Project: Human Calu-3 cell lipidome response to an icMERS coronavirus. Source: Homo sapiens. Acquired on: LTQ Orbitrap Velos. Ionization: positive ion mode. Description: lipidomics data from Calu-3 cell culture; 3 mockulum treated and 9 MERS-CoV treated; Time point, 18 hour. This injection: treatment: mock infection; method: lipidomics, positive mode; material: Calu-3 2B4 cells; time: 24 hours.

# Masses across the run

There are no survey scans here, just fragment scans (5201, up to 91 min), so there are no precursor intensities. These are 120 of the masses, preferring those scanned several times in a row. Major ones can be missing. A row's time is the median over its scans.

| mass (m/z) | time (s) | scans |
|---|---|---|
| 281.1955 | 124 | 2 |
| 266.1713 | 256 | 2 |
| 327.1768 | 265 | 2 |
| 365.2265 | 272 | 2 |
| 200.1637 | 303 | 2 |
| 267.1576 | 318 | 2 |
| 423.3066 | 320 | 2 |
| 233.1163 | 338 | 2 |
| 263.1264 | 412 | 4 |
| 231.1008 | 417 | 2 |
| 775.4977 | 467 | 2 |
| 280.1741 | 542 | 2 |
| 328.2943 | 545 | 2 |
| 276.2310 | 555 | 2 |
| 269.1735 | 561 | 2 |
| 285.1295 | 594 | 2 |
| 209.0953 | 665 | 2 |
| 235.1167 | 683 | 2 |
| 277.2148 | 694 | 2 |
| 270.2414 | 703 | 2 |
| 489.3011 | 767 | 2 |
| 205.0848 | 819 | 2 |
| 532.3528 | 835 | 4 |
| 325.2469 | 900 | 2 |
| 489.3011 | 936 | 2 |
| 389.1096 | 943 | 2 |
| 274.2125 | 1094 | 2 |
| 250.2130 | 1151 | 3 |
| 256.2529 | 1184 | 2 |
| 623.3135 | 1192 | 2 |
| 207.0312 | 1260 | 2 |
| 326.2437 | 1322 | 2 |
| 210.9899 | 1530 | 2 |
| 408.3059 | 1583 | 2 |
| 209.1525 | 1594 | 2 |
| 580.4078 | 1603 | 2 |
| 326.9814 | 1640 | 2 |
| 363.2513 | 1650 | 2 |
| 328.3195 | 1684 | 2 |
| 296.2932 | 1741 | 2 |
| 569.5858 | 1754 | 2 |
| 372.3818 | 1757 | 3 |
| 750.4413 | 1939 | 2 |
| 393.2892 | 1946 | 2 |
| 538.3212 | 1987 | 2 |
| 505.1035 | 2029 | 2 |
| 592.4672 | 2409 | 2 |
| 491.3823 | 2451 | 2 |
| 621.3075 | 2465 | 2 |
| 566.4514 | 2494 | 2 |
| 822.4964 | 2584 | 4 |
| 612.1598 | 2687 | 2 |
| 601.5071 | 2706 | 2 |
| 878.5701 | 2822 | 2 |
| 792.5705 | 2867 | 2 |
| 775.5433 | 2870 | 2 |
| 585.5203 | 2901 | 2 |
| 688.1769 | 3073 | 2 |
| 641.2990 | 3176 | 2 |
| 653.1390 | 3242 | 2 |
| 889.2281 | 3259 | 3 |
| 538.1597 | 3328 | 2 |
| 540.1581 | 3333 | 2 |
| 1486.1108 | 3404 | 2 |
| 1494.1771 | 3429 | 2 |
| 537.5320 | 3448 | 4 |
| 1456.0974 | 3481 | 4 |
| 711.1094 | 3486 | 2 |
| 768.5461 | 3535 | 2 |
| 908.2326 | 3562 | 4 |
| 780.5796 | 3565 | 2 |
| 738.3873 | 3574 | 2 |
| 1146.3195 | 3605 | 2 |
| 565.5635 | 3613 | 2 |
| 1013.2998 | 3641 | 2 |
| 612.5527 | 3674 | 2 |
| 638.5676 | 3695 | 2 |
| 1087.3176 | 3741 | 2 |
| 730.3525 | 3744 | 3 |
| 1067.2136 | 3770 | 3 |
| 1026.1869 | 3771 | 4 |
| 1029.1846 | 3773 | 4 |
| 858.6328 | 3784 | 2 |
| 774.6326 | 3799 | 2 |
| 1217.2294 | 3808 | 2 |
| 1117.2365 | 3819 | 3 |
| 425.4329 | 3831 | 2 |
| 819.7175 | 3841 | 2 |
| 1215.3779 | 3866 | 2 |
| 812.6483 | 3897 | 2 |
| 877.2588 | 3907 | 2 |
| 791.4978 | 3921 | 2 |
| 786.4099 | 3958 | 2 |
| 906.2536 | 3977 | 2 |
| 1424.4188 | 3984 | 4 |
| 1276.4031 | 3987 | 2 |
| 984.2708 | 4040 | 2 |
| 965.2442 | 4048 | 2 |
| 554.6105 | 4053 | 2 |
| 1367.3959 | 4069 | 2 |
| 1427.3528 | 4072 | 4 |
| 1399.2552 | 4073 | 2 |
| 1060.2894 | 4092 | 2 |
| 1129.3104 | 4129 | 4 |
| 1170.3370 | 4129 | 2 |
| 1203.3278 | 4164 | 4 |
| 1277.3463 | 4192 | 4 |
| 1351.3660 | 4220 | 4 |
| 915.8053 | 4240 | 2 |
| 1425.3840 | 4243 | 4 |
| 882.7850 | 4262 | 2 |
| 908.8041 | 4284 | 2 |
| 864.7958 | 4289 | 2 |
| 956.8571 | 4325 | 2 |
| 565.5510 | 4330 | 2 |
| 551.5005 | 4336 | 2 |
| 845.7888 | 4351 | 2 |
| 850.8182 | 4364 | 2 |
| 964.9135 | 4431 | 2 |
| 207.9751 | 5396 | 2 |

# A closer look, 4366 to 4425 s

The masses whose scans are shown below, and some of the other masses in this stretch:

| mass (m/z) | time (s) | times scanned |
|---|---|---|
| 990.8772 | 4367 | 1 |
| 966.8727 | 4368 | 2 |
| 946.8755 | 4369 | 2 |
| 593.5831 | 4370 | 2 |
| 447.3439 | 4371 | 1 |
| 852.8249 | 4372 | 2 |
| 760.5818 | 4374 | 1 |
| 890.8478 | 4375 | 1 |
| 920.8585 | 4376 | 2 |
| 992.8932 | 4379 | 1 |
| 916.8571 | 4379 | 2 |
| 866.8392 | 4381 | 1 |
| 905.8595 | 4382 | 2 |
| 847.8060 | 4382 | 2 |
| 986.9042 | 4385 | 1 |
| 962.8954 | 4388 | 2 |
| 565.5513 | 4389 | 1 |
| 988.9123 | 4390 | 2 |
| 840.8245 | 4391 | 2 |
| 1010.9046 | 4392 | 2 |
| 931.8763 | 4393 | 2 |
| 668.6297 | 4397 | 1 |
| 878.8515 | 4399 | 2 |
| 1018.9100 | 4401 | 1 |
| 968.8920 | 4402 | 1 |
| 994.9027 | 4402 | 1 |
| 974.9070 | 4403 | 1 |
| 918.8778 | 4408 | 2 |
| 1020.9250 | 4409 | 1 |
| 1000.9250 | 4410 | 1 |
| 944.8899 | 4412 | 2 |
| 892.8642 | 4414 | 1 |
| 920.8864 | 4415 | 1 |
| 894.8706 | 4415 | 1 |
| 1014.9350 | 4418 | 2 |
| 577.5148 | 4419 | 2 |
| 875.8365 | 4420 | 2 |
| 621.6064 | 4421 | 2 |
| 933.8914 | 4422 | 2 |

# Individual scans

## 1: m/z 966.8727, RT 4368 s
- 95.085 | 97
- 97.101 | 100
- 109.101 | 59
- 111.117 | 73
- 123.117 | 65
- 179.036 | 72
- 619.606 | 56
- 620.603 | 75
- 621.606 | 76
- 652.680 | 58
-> Best ion formula, uncertain: C63H114NO5+. The selected precursor is its M+2 isotope peak.

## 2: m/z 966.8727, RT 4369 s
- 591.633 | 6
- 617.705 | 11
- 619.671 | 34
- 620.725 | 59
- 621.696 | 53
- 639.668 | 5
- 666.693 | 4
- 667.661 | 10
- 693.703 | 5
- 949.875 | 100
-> Best ion formula, uncertain: C63H114NO5+. The selected precursor is its M+2 isotope peak.

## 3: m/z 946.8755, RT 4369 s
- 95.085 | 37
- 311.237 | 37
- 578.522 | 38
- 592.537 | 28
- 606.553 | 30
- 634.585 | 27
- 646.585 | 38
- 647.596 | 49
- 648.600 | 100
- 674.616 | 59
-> Lipid: TG 57:2 (C60H112O6, [M+NH4]+).
Fragment ions:
95.085 = C7H11+
311.237 = C22H31O+
647.596 = C42H79O4+

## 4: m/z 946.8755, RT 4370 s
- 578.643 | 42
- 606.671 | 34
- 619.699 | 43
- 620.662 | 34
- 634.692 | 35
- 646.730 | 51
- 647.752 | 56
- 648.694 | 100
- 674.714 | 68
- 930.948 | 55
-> Best ion formula, uncertain: C60H116NO6+.

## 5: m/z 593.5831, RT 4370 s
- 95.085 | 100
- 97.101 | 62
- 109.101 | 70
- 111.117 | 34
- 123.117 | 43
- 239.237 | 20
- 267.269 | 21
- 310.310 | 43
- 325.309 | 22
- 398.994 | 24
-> Candidate ion formulas, none certain: C39H77O3+ 0.64. If right, neutral C39H76O3, [M+H]+. Assuming C39H77O3+: assigned ions: 325.309 C21H41O2+, 267.269 C18H35O+, 239.237 C16H31O+, 123.117 C9H15+, 111.117 C8H15+, 109.101 C8H13+, 97.101 C7H13+, 95.085 C7H11+.

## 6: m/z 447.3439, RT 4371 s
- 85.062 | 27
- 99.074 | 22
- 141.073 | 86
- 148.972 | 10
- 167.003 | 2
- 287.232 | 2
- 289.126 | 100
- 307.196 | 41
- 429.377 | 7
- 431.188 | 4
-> Best ion formula, uncertain: C28H47O4+. This scan alone may not settle the call. Much of the strong signal is not assigned to this ion.

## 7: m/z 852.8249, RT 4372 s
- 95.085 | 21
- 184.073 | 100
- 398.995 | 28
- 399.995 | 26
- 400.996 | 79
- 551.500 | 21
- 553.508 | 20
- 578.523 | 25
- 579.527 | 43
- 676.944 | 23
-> Fragments with one fitting formula: 95.085 C7H11+.

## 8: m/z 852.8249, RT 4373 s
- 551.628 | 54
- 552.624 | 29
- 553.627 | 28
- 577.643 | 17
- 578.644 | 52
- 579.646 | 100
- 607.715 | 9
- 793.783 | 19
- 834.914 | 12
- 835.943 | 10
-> Best ion formula, uncertain: C54H108NO5+. The selected precursor is its M+2 isotope peak.

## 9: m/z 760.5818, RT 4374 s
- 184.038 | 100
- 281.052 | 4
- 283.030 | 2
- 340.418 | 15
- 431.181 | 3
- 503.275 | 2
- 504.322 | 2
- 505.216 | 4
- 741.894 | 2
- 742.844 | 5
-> Likely the lipid PC 34:1 (C42H82NO8P, [M+H]+). This scan alone may not settle the call.
Fragment ions:
184.038 = C4H11NO5P+

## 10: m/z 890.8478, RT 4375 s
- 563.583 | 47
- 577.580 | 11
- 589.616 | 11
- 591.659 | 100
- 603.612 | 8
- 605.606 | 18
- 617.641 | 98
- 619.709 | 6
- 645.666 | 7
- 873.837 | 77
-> Best ion formula, uncertain: C57H112NO5+. This scan alone may not settle the call.

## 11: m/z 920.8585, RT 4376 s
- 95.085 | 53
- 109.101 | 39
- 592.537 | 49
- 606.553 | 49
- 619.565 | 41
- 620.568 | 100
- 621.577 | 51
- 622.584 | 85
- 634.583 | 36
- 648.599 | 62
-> Lipid: TG 55:1 (C58H110O6, [M+NH4]+).
Fragment ions:
95.085 = C7H11+
109.101 = C8H13+
619.565 = C40H75O4+

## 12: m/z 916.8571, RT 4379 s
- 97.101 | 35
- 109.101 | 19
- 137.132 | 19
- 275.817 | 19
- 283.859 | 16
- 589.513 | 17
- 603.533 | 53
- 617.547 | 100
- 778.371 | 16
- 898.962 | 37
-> Fragments with one fitting formula: 137.132 C10H17+, 109.101 C8H13+, 97.101 C7H13+.

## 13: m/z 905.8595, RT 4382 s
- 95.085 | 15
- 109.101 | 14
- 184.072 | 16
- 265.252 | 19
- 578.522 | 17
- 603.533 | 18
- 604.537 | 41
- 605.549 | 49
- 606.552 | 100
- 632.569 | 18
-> Best ion formula, uncertain: C57H113N2O5+. This scan alone may not settle the call.

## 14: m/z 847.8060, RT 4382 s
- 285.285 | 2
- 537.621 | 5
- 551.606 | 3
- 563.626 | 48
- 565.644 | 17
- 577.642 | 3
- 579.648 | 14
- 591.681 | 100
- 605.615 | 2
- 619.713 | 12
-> Best ion formula, uncertain: C55H107O5+.
Fragment ions:
591.681 = C42H87+
619.713 = C44H91+

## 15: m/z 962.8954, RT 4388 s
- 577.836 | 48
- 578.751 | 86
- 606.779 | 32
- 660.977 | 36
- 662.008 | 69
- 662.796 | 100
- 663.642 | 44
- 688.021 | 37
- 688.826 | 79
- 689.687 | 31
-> Best ion formula, uncertain: C61H118NO6+. The selected precursor is its M+2 isotope peak.

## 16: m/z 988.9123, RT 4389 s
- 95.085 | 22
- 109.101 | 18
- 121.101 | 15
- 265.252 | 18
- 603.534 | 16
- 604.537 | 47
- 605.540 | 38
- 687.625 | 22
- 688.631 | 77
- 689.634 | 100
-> Best ion formula, uncertain: C63H120NO6+. The selected precursor is its M+2 isotope peak.

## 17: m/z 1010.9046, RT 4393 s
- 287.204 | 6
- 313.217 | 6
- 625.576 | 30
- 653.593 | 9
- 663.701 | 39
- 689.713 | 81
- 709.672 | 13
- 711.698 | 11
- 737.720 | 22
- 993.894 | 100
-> Composition C65H120NO6+; not identified further.

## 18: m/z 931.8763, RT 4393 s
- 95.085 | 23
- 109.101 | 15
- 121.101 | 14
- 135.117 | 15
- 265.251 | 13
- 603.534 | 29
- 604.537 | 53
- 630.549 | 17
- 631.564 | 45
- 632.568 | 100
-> Best ion formula, uncertain: C59H115N2O5+. This ion alone may not settle the call.

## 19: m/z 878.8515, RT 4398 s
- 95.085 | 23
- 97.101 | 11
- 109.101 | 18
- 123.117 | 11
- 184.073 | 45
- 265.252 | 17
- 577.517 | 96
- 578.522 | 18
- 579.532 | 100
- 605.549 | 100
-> Fragments with one fitting formula: 123.117 C9H15+, 109.101 C8H13+, 97.101 C7H13+, 95.085 C7H11+.

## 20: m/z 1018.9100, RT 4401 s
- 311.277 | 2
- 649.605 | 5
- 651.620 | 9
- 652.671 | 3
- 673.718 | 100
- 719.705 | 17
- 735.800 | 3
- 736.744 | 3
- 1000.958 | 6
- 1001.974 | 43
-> Best ion formula, uncertain: C67H120NO5+.
Fragment ions:
673.718 = C47H93O+
719.705 = C51H91O+

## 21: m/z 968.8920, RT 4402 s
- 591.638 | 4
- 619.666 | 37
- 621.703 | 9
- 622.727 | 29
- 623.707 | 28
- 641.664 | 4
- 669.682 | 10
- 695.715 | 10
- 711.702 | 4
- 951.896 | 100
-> Best ion formula, uncertain: C63H118NO5+. This scan alone may not settle the call.
Fragment ions:
951.896 = C63H117NO4+•

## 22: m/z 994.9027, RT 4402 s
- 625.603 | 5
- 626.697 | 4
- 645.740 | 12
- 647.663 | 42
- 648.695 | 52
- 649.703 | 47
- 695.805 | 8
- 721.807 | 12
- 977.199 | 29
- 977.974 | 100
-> Best ion formula, uncertain: C65H118NO5+. The selected precursor is its M+2 isotope peak.

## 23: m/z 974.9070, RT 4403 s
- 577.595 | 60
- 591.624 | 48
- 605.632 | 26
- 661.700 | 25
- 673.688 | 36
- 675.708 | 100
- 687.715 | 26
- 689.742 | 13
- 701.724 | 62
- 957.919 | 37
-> Best ion formula, uncertain: C62H120NO6+.

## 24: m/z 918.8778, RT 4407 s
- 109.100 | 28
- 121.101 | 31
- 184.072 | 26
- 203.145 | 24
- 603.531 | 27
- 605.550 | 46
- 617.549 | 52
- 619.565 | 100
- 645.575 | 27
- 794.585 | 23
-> Best ion formula, uncertain: C59H116NO5+.

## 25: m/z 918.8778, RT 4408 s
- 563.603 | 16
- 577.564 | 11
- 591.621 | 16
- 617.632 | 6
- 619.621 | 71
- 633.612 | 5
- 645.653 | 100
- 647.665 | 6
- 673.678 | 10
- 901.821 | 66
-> Best ion formula, uncertain: C59H116NO5+. This scan alone may not settle the call.

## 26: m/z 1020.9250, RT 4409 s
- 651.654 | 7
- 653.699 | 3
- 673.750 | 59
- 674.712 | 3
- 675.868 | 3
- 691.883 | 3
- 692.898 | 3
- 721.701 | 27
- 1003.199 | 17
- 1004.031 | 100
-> Best ion formula, uncertain: C67H122NO5+. This scan alone may not settle the call.

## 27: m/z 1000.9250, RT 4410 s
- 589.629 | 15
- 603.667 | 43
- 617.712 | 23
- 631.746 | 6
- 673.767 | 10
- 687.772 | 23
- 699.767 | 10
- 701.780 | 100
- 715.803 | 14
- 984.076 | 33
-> Best ion formula, uncertain: C64H122NO6+. This scan alone may not settle the call.

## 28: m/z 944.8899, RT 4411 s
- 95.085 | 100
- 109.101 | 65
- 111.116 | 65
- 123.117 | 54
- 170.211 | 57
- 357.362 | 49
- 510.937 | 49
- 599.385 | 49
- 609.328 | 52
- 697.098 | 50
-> Best ion formula, uncertain: C61H118NO5+. This scan alone may not settle the call.

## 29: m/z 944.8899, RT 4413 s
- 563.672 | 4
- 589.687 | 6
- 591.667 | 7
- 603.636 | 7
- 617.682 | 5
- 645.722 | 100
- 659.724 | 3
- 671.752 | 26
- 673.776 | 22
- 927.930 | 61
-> Best ion formula, uncertain: C61H118NO5+. This scan alone may not settle the call.

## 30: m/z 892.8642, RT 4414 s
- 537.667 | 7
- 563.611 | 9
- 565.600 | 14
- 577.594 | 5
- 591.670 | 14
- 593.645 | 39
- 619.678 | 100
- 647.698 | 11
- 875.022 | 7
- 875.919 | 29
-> Best ion formula, uncertain: C57H114NO5+. This scan alone may not settle the call.

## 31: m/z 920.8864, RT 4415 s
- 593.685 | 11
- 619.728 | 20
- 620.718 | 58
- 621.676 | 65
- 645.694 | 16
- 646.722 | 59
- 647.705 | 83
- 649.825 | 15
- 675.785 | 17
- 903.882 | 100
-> Best ion formula, uncertain: C59H116NO5+. The selected precursor is its M+2 isotope peak.

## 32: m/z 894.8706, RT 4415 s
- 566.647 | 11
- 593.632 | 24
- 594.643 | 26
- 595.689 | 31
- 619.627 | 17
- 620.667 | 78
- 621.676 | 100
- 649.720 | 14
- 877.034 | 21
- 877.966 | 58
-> Best ion formula, uncertain: C57H114NO5+. The selected precursor is its M+2 isotope peak.

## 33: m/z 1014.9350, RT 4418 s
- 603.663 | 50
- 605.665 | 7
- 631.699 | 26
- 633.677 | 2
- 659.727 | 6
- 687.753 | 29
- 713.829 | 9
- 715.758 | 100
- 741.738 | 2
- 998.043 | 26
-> Best ion formula, uncertain: C65H124NO6+.

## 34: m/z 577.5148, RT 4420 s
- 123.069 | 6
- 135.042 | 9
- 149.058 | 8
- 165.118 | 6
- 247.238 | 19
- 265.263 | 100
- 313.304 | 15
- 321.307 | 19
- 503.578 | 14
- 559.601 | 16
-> Composition C37H69O4+; not identified further. This scan alone may not settle the call.

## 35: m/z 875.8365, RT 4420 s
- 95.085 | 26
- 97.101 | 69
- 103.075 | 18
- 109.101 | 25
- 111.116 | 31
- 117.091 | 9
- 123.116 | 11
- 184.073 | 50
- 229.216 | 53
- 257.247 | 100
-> Fragments with one fitting formula: 123.116 C9H15+, 117.091 C6H13O2+, 111.116 C8H15+, 109.101 C8H13+, 97.101 C7H13+, 95.085 C7H11+.

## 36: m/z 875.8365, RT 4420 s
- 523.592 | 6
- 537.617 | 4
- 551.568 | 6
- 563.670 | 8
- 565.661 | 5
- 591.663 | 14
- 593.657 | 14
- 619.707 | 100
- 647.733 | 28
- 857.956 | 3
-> Composition C57H111O5+; not identified further. This scan alone may not settle the call.

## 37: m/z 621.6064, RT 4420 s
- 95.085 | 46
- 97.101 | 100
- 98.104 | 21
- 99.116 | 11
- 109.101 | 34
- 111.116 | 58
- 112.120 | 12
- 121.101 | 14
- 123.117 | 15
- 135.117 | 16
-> Fragments with one fitting formula: 135.117 C10H15+, 123.117 C9H15+, 121.101 C9H13+, 111.116 C8H15+, 109.101 C8H13+, 99.116 C7H15+, 97.101 C7H13+, 95.085 C7H11+. Candidate ion formulas, none certain: C43H77N2+ 0.13.

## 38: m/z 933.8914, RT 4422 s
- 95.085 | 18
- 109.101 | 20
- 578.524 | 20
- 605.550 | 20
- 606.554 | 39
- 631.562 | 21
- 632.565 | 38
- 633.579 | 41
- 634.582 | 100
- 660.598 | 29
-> Best ion formula, uncertain: C59H117N2O5+. This ion alone may not settle the call.
Fragment ions:
95.085 = C7H11+
109.101 = C8H13+
605.550 = C39H73O4+
633.579 = C41H77O4+

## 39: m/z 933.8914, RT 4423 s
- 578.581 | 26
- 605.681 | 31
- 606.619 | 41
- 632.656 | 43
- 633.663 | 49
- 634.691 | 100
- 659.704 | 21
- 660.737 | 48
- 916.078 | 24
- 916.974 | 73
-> Best ion formula, uncertain: C59H117N2O5+. This scan alone may not settle the call.

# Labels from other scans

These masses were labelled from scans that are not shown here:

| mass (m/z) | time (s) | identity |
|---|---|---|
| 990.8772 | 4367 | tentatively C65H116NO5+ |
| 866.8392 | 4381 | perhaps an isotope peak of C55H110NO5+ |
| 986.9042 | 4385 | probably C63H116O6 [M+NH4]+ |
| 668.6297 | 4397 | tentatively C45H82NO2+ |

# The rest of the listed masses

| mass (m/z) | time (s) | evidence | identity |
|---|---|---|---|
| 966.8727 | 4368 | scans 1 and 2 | perhaps an isotope peak of C63H114NO5+ |
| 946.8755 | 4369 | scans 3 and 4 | TG 57:2, C60H112O6 [M+NH4]+ |
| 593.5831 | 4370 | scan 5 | unlabelled |
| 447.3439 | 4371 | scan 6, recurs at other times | tentatively C28H47O4+ (the spectrum may be mixed) (perhaps background, or a peak's tail) |
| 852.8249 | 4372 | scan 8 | perhaps an isotope peak of C54H108NO5+ |
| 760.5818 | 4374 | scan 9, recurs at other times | likely PC 34:1, C42H82NO8P [M+H]+ (perhaps background, or a peak's tail) |
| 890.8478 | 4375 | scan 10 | tentatively C57H112NO5+ |
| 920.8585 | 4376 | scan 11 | TG 55:1, C58H110O6 [M+NH4]+ |
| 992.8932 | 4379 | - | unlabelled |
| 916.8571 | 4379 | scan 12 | unlabelled |
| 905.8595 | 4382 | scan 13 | tentatively C57H113N2O5+ |
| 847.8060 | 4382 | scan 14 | tentatively C55H107O5+ |
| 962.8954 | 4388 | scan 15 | perhaps an isotope peak of C61H118NO6+ |
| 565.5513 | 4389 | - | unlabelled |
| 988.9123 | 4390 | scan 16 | perhaps an isotope peak of C63H120NO6+ |
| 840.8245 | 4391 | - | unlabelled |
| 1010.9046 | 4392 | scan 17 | probably C65H120NO6+ |
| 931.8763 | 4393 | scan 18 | tentatively C59H115N2O5+ |
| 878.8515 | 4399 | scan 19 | unlabelled |
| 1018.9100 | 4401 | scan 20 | tentatively C67H120NO5+ |
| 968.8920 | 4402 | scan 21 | tentatively C63H118NO5+ |
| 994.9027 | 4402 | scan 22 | perhaps an isotope peak of C65H118NO5+ |
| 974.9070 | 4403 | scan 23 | tentatively C62H120NO6+ |
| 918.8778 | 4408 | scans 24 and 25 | tentatively C59H116NO5+ |
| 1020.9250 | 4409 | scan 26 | tentatively C67H122NO5+ |
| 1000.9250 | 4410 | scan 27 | tentatively C64H122NO6+ |
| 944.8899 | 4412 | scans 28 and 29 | tentatively C61H118NO5+ |
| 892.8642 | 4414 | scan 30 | tentatively C57H114NO5+ |
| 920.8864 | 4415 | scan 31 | perhaps an isotope peak of C59H116NO5+ |
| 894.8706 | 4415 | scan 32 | perhaps an isotope peak of C57H114NO5+ |
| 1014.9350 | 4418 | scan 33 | tentatively C65H124NO6+ |
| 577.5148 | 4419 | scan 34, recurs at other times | probably C37H69O4+ (perhaps background, or a peak's tail) |
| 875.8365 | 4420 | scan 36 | probably C57H111O5+ |
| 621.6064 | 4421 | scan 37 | unlabelled |
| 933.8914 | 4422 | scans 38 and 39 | tentatively C59H117N2O5+ |